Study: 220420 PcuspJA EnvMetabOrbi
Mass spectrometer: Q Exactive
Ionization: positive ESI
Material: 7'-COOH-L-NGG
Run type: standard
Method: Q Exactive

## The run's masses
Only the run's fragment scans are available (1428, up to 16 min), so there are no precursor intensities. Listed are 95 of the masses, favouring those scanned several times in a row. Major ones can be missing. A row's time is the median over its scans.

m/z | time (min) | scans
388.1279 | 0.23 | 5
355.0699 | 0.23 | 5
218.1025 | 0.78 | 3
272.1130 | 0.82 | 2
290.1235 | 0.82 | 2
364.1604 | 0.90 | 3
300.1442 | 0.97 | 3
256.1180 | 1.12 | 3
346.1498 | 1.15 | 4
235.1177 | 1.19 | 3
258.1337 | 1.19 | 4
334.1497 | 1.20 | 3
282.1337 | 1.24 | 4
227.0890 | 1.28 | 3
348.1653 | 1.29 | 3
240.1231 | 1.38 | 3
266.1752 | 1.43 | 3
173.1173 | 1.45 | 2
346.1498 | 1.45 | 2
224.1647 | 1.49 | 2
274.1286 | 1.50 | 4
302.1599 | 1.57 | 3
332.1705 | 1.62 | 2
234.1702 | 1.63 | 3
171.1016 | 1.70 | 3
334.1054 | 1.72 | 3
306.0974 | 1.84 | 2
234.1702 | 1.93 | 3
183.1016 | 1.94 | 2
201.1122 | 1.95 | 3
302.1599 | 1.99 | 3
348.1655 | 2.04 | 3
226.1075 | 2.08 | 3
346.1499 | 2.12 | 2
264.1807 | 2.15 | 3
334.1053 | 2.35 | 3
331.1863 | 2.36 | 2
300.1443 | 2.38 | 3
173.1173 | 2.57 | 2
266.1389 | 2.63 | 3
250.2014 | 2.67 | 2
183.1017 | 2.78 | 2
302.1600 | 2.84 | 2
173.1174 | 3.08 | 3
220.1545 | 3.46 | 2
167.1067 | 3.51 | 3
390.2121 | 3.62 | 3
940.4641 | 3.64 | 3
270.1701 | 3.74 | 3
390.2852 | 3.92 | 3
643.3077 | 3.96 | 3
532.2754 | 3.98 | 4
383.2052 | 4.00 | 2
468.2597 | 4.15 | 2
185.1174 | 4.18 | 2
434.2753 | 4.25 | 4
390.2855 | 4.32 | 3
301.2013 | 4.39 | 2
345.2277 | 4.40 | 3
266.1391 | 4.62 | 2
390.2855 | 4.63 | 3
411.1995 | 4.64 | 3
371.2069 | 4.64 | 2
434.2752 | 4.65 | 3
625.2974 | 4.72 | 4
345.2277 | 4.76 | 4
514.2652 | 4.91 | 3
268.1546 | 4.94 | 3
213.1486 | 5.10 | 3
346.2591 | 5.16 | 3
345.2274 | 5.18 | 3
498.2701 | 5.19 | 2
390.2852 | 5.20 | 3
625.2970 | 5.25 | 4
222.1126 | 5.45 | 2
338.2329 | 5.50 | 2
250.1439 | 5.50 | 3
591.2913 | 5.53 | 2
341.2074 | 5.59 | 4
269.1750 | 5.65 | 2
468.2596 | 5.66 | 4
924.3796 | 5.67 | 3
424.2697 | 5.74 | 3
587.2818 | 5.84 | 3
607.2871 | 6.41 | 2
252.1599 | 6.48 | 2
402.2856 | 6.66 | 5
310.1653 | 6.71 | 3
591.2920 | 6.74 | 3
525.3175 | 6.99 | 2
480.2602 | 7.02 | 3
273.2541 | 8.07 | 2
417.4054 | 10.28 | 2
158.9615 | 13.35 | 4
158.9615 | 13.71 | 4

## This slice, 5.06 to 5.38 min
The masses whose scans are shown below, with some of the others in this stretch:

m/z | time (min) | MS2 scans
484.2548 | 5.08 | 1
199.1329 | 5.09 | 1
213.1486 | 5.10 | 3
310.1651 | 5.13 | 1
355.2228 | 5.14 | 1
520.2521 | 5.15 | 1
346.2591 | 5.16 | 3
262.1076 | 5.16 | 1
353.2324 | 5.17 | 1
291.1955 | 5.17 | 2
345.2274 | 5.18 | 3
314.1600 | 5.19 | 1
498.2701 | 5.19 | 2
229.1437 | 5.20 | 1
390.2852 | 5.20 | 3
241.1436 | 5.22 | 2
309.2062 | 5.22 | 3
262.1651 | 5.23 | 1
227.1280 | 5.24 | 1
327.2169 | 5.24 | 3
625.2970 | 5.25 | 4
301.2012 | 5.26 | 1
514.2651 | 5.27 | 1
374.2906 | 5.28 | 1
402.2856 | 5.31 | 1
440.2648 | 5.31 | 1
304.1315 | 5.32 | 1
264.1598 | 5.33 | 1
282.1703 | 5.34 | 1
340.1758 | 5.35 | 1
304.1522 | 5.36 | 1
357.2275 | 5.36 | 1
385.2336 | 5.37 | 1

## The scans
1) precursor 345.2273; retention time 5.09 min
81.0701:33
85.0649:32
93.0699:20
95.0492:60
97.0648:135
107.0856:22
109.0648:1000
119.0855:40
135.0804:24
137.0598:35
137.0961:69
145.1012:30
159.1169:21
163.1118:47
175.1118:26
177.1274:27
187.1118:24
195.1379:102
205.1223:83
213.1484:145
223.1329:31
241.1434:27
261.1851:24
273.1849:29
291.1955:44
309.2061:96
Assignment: Ion C18H33O6+, likely [M+H]+ of C18H32O6; structure open. Estimated probability 0.80.
Peaks: 309.2061: C18H29O4+ loss of 2 H2O | 291.1955: C18H27O3+ loss of 3 H2O | 213.1484: C12H21O3+ | 195.1379: C12H19O2+ | 163.1118: C11H15O+ | 109.0648: C7H9O+ | 97.0648: C6H9O+ | 95.0492: C6H7O+

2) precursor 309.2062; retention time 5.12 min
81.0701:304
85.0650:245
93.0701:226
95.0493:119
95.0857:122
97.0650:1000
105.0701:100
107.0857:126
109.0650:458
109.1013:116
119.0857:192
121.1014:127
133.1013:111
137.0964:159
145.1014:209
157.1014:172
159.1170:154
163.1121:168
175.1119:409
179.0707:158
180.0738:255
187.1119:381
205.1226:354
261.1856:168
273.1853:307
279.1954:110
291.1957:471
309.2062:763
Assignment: The ion is C18H29O4+. Estimated probability 0.99.
Peaks: 309.2062: precursor | 291.1957: C18H27O3+ loss of H2O | 279.1954: C17H27O3+ loss of CH2O | 273.1853: C18H25O2+ loss of 2 H2O | 261.1856: C17H25O2+ loss of CH4O2 | 205.1226: C13H17O2+ | 179.0707: C10H11O3+ | 175.1119: C12H15O+ | 163.1121: C11H15O+ | 159.1170: C12H15+ | 157.1014: C12H13+ | 145.1014: C11H13+ | 133.1013: C10H13+ | 119.0857: C9H11+ | 109.1013: C8H13+ | 109.0650: C7H9O+ | 107.0857: C8H11+ | 105.0701: C8H9+ | 97.0650: C6H9O+ | 95.0857: C7H11+ | 95.0493: C6H7O+ | 93.0701: C7H9+ | 85.0650: C5H9O+ | 81.0701: C6H9+

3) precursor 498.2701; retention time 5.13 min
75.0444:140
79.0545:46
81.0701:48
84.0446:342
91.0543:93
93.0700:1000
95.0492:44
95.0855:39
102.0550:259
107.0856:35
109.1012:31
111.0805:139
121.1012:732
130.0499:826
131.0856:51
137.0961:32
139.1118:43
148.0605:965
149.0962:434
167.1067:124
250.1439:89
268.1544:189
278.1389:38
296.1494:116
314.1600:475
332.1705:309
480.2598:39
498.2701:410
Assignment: The ion is C25H40NO9+. Estimated probability 0.99. Likely class: Carboxylic acids and derivatives.
Peaks: 498.2701: precursor | 332.1705: C15H26NO7+ | 314.1600: C15H24NO6+ | 296.1494: C15H22NO5+ | 268.1544: C14H22NO4+ | 250.1439: C14H20NO3+ | 167.1067: C10H15O2+ | 149.0962: C10H13O+ | 148.0605: C5H10NO4+ | 139.1118: C9H15O+ | 131.0856: C10H11+ | 130.0499: C5H8NO3+ | 111.0805: C7H11O+ | 102.0550: C4H8NO2+ | 95.0492: C6H7O+ | 93.0700: C7H9+ | 91.0543: C7H7+ | 84.0446: C4H6NO+ | 81.0701: C6H9+ | 79.0545: C6H7+ | 75.0444: C3H7O2+

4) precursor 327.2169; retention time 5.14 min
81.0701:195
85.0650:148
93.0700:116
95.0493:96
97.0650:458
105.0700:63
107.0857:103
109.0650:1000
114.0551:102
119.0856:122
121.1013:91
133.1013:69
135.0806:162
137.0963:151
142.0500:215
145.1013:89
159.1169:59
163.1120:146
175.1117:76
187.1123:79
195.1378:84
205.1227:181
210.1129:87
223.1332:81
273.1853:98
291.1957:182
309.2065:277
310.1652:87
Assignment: The ion is C18H31O5+. Estimated probability 0.96.
Peaks: 309.2065: C18H29O4+ loss of H2O | 291.1957: C18H27O3+ loss of 2 H2O | 273.1853: C18H25O2+ loss of 3 H2O | 223.1332: C13H19O3+ | 195.1378: C12H19O2+ | 175.1117: C12H15O+ | 163.1120: C11H15O+ | 159.1169: C12H15+ | 145.1013: C11H13+ | 135.0806: C9H11O+ | 133.1013: C10H13+ | 119.0856: C9H11+ | 109.0650: C7H9O+ | 107.0857: C8H11+ | 105.0700: C8H9+ | 97.0650: C6H9O+ | 95.0493: C6H7O+ | 93.0700: C7H9+ | 85.0650: C5H9O+ | 81.0701: C6H9+

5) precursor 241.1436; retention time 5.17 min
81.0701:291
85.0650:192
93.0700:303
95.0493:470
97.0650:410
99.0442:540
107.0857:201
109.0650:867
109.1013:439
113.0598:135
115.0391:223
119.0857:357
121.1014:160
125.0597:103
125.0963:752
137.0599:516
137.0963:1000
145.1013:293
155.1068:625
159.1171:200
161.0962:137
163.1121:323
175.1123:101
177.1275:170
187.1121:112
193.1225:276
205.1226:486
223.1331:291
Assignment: Ion C13H21O4+, likely [M+H]+ of C13H20O4; structure open. Estimated probability 0.71.
Peaks: 223.1331: C13H19O3+ loss of H2O | 205.1226: C13H17O2+ loss of 2 H2O | 193.1225: C12H17O2+ loss of CH4O2 | 187.1121: C13H15O+ loss of 3 H2O | 177.1275: C12H17O+ loss of CH2O2 + H2O | 175.1123: C12H15O+ | 163.1121: C11H15O+ loss of C2H6O3 | 161.0962: C11H13O+ | 159.1171: C12H15+ | 155.1068: C9H15O2+ loss of C4H6O2 | 145.1013: C11H13+ | 137.0599: C8H9O2+ | 125.0963: C8H13O+ | 125.0597: C7H9O2+ | 119.0857: C9H11+ | 115.0391: C5H7O3+ | 113.0598: C6H9O2+ | 109.1013: C8H13+ | 109.0650: C7H9O+ | 107.0857: C8H11+ | 99.0442: C5H7O2+ | 97.0650: C6H9O+ | 95.0493: C6H7O+ | 93.0700: C7H9+ | 85.0650: C5H9O+ | 81.0701: C6H9+

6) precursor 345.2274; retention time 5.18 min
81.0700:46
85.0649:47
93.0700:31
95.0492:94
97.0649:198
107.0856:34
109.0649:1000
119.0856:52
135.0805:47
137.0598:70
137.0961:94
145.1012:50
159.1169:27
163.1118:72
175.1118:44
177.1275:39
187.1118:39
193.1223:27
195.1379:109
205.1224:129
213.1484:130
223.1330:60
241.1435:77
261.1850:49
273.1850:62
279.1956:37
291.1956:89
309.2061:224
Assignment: Ion C18H33O6+, likely [M+H]+ of C18H32O6; structure open. Estimated probability 0.80.
Peaks: 309.2061: C18H29O4+ loss of 2 H2O | 291.1956: C18H27O3+ loss of 3 H2O | 273.1850: C18H25O2+ | 261.1850: C17H25O2+ | 241.1435: C13H21O4+ | 213.1484: C12H21O3+ | 195.1379: C12H19O2+ | 175.1118: C12H15O+ | 163.1118: C11H15O+ | 145.1012: C11H13+ | 137.0598: C8H9O2+ | 135.0805: C9H11O+ | 119.0856: C9H11+ | 109.0649: C7H9O+ | 97.0649: C6H9O+ | 95.0492: C6H7O+ | 85.0649: C5H9O+ | 81.0700: C6H9+

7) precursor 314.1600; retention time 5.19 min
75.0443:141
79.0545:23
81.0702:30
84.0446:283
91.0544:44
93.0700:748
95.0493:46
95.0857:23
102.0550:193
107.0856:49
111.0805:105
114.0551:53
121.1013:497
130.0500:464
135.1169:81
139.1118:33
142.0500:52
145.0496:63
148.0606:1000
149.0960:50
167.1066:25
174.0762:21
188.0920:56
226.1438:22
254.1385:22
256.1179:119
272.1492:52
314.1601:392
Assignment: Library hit: CC(=CCNC(CCC(=O)O)C(=O)O)CCC=C(C)C(=O)O; C15H23NO6; [M+H]+.
Peaks: 314.1601: precursor | 167.1066: C10H15O2+ | 149.0960: C10H13O+ | 148.0606: C5H10NO4+ | 139.1118: C9H15O+ | 130.0500: C5H8NO3+ | 111.0805: C7H11O+ | 107.0856: C8H11+ | 102.0550: C4H8NO2+ | 95.0857: C7H11+ | 95.0493: C6H7O+ | 93.0700: C7H9+ | 91.0544: C7H7+ | 84.0446: C4H6NO+ | 81.0702: C6H9+ | 79.0545: C6H7+ | 75.0443: C3H7O2+

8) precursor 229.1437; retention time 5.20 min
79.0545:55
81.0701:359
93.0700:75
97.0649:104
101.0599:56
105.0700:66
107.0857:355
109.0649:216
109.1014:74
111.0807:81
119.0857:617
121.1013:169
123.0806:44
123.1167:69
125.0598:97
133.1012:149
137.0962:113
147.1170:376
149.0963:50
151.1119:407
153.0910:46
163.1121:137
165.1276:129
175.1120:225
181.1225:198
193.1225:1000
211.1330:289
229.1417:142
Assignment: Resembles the [M+H]+ spectrum of 12-hydroxyjasmonic acid (O=C(O)CC1CCC(=O)C1CC=CCCO, m/z 227.1278); the precursor differs by +H2. Formula C12H20O4, [M+H]+. Treat the relationship as a lead only.
Peaks: 229.1417: precursor | 211.1330: C12H19O3+ loss of H2O | 193.1225: C12H17O2+ loss of 2 H2O | 175.1120: C12H15O+ loss of 3 H2O | 165.1276: C11H17O+ loss of CH2O2 + H2O | 163.1121: C11H15O+ | 151.1119: C10H15O+ loss of C2H6O3 | 149.0963: C10H13O+ | 147.1170: C11H15+ | 133.1012: C10H13+ | 125.0598: C7H9O2+ | 123.1167: C9H15+ | 123.0806: C8H11O+ | 119.0857: C9H11+ | 111.0807: C7H11O+ | 109.1014: C8H13+ | 109.0649: C7H9O+ | 107.0857: C8H11+ | 105.0700: C8H9+ | 97.0649: C6H9O+ | 93.0700: C7H9+ | 81.0701: C6H9+ | 79.0545: C6H7+

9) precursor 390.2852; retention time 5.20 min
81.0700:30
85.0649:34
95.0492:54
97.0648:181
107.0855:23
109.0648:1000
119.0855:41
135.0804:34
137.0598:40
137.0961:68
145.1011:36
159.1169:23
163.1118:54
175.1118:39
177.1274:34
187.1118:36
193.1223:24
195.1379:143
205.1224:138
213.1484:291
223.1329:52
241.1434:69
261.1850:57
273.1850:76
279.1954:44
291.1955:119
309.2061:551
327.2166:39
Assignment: Ion C20H40NO6+, likely [M+NH4]+ of C20H36O6; structure open. Estimated probability 0.84.
Peaks: 309.2061: C18H29O4+ | 291.1955: C18H27O3+ | 279.1954: C17H27O3+ | 273.1850: C18H25O2+ | 261.1850: C17H25O2+ | 213.1484: C12H21O3+ | 205.1224: C13H17O2+ | 195.1379: C12H19O2+ | 163.1118: C11H15O+ | 119.0855: C9H11+ | 109.0648: C7H9O+ | 97.0648: C6H9O+ | 95.0492: C6H7O+

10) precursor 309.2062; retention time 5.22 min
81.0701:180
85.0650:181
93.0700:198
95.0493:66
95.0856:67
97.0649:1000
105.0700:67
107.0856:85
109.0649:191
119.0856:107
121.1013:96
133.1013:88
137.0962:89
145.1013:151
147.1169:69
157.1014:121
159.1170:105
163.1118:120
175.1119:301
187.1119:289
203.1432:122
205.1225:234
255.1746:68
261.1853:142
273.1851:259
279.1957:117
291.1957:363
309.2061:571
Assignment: The ion is C18H29O4+. Estimated probability 0.99.
Peaks: 309.2061: precursor | 291.1957: C18H27O3+ loss of H2O | 279.1957: C17H27O3+ loss of CH2O | 273.1851: C18H25O2+ loss of 2 H2O | 261.1853: C17H25O2+ loss of CH4O2 | 255.1746: C18H23O+ loss of 3 H2O | 205.1225: C13H17O2+ | 203.1432: C14H19O+ | 175.1119: C12H15O+ | 163.1118: C11H15O+ | 159.1170: C12H15+ | 157.1014: C12H13+ | 147.1169: C11H15+ | 145.1013: C11H13+ | 133.1013: C10H13+ | 119.0856: C9H11+ | 109.0649: C7H9O+ | 107.0856: C8H11+ | 105.0700: C8H9+ | 97.0649: C6H9O+ | 95.0856: C7H11+ | 95.0493: C6H7O+ | 93.0700: C7H9+ | 85.0650: C5H9O+ | 81.0701: C6H9+

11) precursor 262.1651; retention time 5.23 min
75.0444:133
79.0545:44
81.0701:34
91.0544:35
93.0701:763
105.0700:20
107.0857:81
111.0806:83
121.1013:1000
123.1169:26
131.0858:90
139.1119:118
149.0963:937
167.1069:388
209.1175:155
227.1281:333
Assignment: The ion is C12H24NO5+. Estimated probability 1.00.
Peaks: 227.1281: C12H19O4+ loss of H2O + NH3 | 209.1175: C12H17O3+ loss of 2 H2O + NH3 | 167.1069: C10H15O2+ | 149.0963: C10H13O+ | 139.1119: C9H15O+ | 131.0858: C10H11+ | 111.0806: C7H11O+ | 107.0857: C8H11+ | 93.0701: C7H9+ | 79.0545: C6H7+ | 75.0444: C3H7O2+

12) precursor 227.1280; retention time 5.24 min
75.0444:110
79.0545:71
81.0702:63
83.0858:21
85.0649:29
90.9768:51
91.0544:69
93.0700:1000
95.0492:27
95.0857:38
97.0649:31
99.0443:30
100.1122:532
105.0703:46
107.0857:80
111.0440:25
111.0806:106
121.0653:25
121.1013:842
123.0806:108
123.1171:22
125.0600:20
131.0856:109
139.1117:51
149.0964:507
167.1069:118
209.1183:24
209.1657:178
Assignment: The ion is C12H19O4+. Estimated probability 1.00.
Peaks: 167.1069: C10H15O2+ loss of C2H4O2 | 149.0964: C10H13O+ loss of C2H6O3 | 139.1117: C9H15O+ loss of C3H4O3 | 131.0856: C10H11+ | 123.0806: C8H11O+ | 111.0806: C7H11O+ | 107.0857: C8H11+ | 105.0703: C8H9+ | 93.0700: C7H9+ | 91.0544: C7H7+ | 81.0702: C6H9+ | 79.0545: C6H7+ | 75.0444: C3H7O2+

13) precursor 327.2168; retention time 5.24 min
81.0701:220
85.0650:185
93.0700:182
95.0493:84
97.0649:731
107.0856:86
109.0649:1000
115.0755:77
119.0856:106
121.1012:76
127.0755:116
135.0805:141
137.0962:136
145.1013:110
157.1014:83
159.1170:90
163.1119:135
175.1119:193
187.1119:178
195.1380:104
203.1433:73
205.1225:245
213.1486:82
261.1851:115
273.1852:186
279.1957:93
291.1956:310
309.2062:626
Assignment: The ion is C18H31O5+. Estimated probability 0.96.
Peaks: 309.2062: C18H29O4+ loss of H2O | 291.1956: C18H27O3+ loss of 2 H2O | 279.1957: C17H27O3+ loss of CH4O2 | 273.1852: C18H25O2+ loss of 3 H2O | 261.1851: C17H25O2+ | 213.1486: C12H21O3+ | 195.1380: C12H19O2+ | 175.1119: C12H15O+ | 163.1119: C11H15O+ | 159.1170: C12H15+ | 157.1014: C12H13+ | 145.1013: C11H13+ | 135.0805: C9H11O+ | 127.0755: C7H11O2+ | 119.0856: C9H11+ | 115.0755: C6H11O2+ | 109.0649: C7H9O+ | 107.0856: C8H11+ | 97.0649: C6H9O+ | 95.0493: C6H7O+ | 93.0700: C7H9+ | 85.0650: C5H9O+ | 81.0701: C6H9+

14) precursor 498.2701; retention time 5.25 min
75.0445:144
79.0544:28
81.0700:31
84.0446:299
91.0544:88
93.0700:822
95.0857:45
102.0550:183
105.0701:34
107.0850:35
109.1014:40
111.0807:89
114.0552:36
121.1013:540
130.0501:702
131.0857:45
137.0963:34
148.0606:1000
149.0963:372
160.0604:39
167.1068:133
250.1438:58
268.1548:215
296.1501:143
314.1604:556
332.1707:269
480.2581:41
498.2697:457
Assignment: The ion is C25H40NO9+. Estimated probability 0.99. Likely class: Carboxylic acids and derivatives.
Peaks: 498.2697: precursor | 332.1707: C15H26NO7+ | 314.1604: C15H24NO6+ | 296.1501: C15H22NO5+ | 268.1548: C14H22NO4+ | 250.1438: C14H20NO3+ | 167.1068: C10H15O2+ | 149.0963: C10H13O+ | 148.0606: C5H10NO4+ | 131.0857: C10H11+ | 130.0501: C5H8NO3+ | 111.0807: C7H11O+ | 102.0550: C4H8NO2+ | 95.0857: C7H11+ | 93.0700: C7H9+ | 91.0544: C7H7+ | 84.0446: C4H6NO+ | 75.0445: C3H7O2+

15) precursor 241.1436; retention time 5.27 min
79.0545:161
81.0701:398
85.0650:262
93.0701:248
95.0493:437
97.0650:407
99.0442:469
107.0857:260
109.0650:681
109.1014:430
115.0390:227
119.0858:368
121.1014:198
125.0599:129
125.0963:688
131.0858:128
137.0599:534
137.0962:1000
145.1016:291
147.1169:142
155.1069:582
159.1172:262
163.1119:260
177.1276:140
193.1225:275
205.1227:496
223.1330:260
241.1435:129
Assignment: The ion is C13H21O4+. Estimated probability 1.00.
Peaks: 241.1435: precursor | 223.1330: C13H19O3+ loss of H2O | 205.1227: C13H17O2+ loss of 2 H2O | 193.1225: C12H17O2+ loss of CH4O2 | 177.1276: C12H17O+ loss of CH2O2 + H2O | 163.1119: C11H15O+ loss of C2H6O3 | 159.1172: C12H15+ | 155.1069: C9H15O2+ loss of C4H6O2 | 147.1169: C11H15+ loss of C2H6O4 | 145.1016: C11H13+ | 137.0599: C8H9O2+ | 131.0858: C10H11+ | 125.0963: C8H13O+ | 125.0599: C7H9O2+ | 119.0858: C9H11+ | 115.0390: C5H7O3+ | 109.1014: C8H13+ | 109.0650: C7H9O+ | 107.0857: C8H11+ | 99.0442: C5H7O2+ | 97.0650: C6H9O+ | 95.0493: C6H7O+ | 93.0701: C7H9+ | 85.0650: C5H9O+ | 81.0701: C6H9+ | 79.0545: C6H7+

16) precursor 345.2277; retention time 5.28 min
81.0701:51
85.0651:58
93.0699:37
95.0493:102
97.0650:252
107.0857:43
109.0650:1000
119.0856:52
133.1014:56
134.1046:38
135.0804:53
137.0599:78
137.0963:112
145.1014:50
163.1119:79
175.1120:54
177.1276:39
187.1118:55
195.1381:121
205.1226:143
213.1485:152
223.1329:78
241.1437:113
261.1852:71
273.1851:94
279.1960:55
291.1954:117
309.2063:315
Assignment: Ion C18H33O6+, likely [M+H]+ of C18H32O6; structure open. Estimated probability 0.80.
Peaks: 309.2063: C18H29O4+ loss of 2 H2O | 291.1954: C18H27O3+ loss of 3 H2O | 279.1960: C17H27O3+ | 273.1851: C18H25O2+ | 261.1852: C17H25O2+ | 241.1437: C13H21O4+ | 213.1485: C12H21O3+ | 195.1381: C12H19O2+ | 187.1118: C13H15O+ | 175.1120: C12H15O+ | 163.1119: C11H15O+ | 145.1014: C11H13+ | 137.0599: C8H9O2+ | 135.0804: C9H11O+ | 133.1014: C10H13+ | 119.0856: C9H11+ | 109.0650: C7H9O+ | 107.0857: C8H11+ | 97.0650: C6H9O+ | 95.0493: C6H7O+ | 85.0651: C5H9O+ | 81.0701: C6H9+

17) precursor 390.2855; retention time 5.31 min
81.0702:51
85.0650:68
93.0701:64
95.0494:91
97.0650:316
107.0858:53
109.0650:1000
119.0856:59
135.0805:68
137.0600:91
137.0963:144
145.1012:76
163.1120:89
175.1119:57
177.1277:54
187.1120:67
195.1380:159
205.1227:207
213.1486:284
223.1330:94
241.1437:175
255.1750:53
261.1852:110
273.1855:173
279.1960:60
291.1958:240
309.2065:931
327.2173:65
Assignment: Ion C20H40NO6+, likely [M+NH4]+ of C20H36O6; structure open. Estimated probability 0.84.
Peaks: 327.2173: C18H31O5+ | 309.2065: C18H29O4+ | 291.1958: C18H27O3+ | 279.1960: C17H27O3+ | 273.1855: C18H25O2+ | 261.1852: C17H25O2+ | 213.1486: C12H21O3+ | 205.1227: C13H17O2+ | 195.1380: C12H19O2+ | 187.1120: C13H15O+ | 177.1277: C12H17O+ | 175.1119: C12H15O+ | 163.1120: C11H15O+ | 145.1012: C11H13+ | 137.0600: C8H9O2+ | 135.0805: C9H11O+ | 119.0856: C9H11+ | 109.0650: C7H9O+ | 107.0858: C8H11+ | 97.0650: C6H9O+ | 95.0494: C6H7O+ | 93.0701: C7H9+ | 85.0650: C5H9O+ | 81.0702: C6H9+

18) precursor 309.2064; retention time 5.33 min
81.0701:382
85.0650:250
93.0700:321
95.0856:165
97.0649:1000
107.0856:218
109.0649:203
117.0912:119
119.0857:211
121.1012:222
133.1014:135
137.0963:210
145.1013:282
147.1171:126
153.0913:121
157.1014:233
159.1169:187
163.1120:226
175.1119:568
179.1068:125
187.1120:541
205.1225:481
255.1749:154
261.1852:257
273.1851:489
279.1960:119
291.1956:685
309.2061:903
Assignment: The ion is C18H29O4+. Estimated probability 0.99.
Peaks: 309.2061: precursor | 291.1956: C18H27O3+ loss of H2O | 279.1960: C17H27O3+ loss of CH2O | 273.1851: C18H25O2+ loss of 2 H2O | 261.1852: C17H25O2+ loss of CH4O2 | 255.1749: C18H23O+ loss of 3 H2O | 205.1225: C13H17O2+ | 179.1068: C11H15O2+ | 175.1119: C12H15O+ | 163.1120: C11H15O+ | 159.1169: C12H15+ | 157.1014: C12H13+ | 153.0913: C9H13O2+ | 147.1171: C11H15+ | 145.1013: C11H13+ | 133.1014: C10H13+ | 119.0857: C9H11+ | 117.0912: C6H13O2+ | 109.0649: C7H9O+ | 107.0856: C8H11+ | 97.0649: C6H9O+ | 95.0856: C7H11+ | 93.0700: C7H9+ | 85.0650: C5H9O+ | 81.0701: C6H9+

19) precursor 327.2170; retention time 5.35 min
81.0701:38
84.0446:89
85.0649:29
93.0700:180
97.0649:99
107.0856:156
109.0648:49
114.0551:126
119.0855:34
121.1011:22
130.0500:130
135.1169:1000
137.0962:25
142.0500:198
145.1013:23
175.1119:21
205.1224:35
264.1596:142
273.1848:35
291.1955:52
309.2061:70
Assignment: Tentative composition C18H31O5+. Estimated probability 0.59.
Peaks: 309.2061: C18H29O4+ loss of H2O | 291.1955: C18H27O3+ loss of 2 H2O | 135.1169: C10H15+ | 109.0648: C7H9O+ | 107.0856: C8H11+ | 97.0649: C6H9O+ | 93.0700: C7H9+

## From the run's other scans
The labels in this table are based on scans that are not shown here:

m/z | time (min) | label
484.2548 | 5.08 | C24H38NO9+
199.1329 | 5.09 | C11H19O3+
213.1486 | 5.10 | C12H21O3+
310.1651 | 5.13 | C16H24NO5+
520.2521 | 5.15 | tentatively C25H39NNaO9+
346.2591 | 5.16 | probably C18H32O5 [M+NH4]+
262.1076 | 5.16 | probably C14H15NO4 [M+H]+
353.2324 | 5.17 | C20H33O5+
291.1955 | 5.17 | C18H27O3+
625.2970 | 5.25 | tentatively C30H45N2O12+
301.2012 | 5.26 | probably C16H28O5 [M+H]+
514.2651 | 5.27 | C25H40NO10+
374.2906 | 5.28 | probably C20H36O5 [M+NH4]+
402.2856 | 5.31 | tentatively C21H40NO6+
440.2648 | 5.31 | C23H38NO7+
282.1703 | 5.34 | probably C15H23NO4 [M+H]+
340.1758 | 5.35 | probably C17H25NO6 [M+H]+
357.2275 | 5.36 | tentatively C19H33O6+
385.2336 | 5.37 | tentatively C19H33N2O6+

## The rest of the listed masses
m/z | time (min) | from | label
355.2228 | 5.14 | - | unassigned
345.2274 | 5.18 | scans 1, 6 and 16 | probably C18H32O6 [M+H]+
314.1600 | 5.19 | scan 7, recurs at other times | putatively CC(=CCNC(CCC(=O)O)C(=O)O)CCC=C(C)C(=O)O, C15H23NO6 [M+H]+ (perhaps background, or a peak's tail)
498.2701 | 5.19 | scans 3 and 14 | C25H40NO9+
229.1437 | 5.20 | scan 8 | probably C12H20O4 [M+H]+
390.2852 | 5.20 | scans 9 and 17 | probably C20H36O6 [M+NH4]+
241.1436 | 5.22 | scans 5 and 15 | probably C13H20O4 [M+H]+
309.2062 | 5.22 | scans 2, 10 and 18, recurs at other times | C18H29O4+ (perhaps background, or a peak's tail)
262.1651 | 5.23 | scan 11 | C12H24NO5+
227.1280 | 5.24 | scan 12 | C12H19O4+
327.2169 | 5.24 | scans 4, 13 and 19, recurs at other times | C18H31O5+ (perhaps background, or a peak's tail)
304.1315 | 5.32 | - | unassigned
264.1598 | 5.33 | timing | probably [M+H-H2O]+ of the molecule that gives 282.1703 (C15H23NO4)
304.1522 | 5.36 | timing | probably [M+Na]+ of the molecule that gives 282.1703 (C15H23NO4)

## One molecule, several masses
- At 5.34 min, 3 masses probably come from one molecule, C15H23NO4: 282.1703 [M+H]+, 304.1522 [M+Na]+ and 264.1598 [M+H-H2O]+.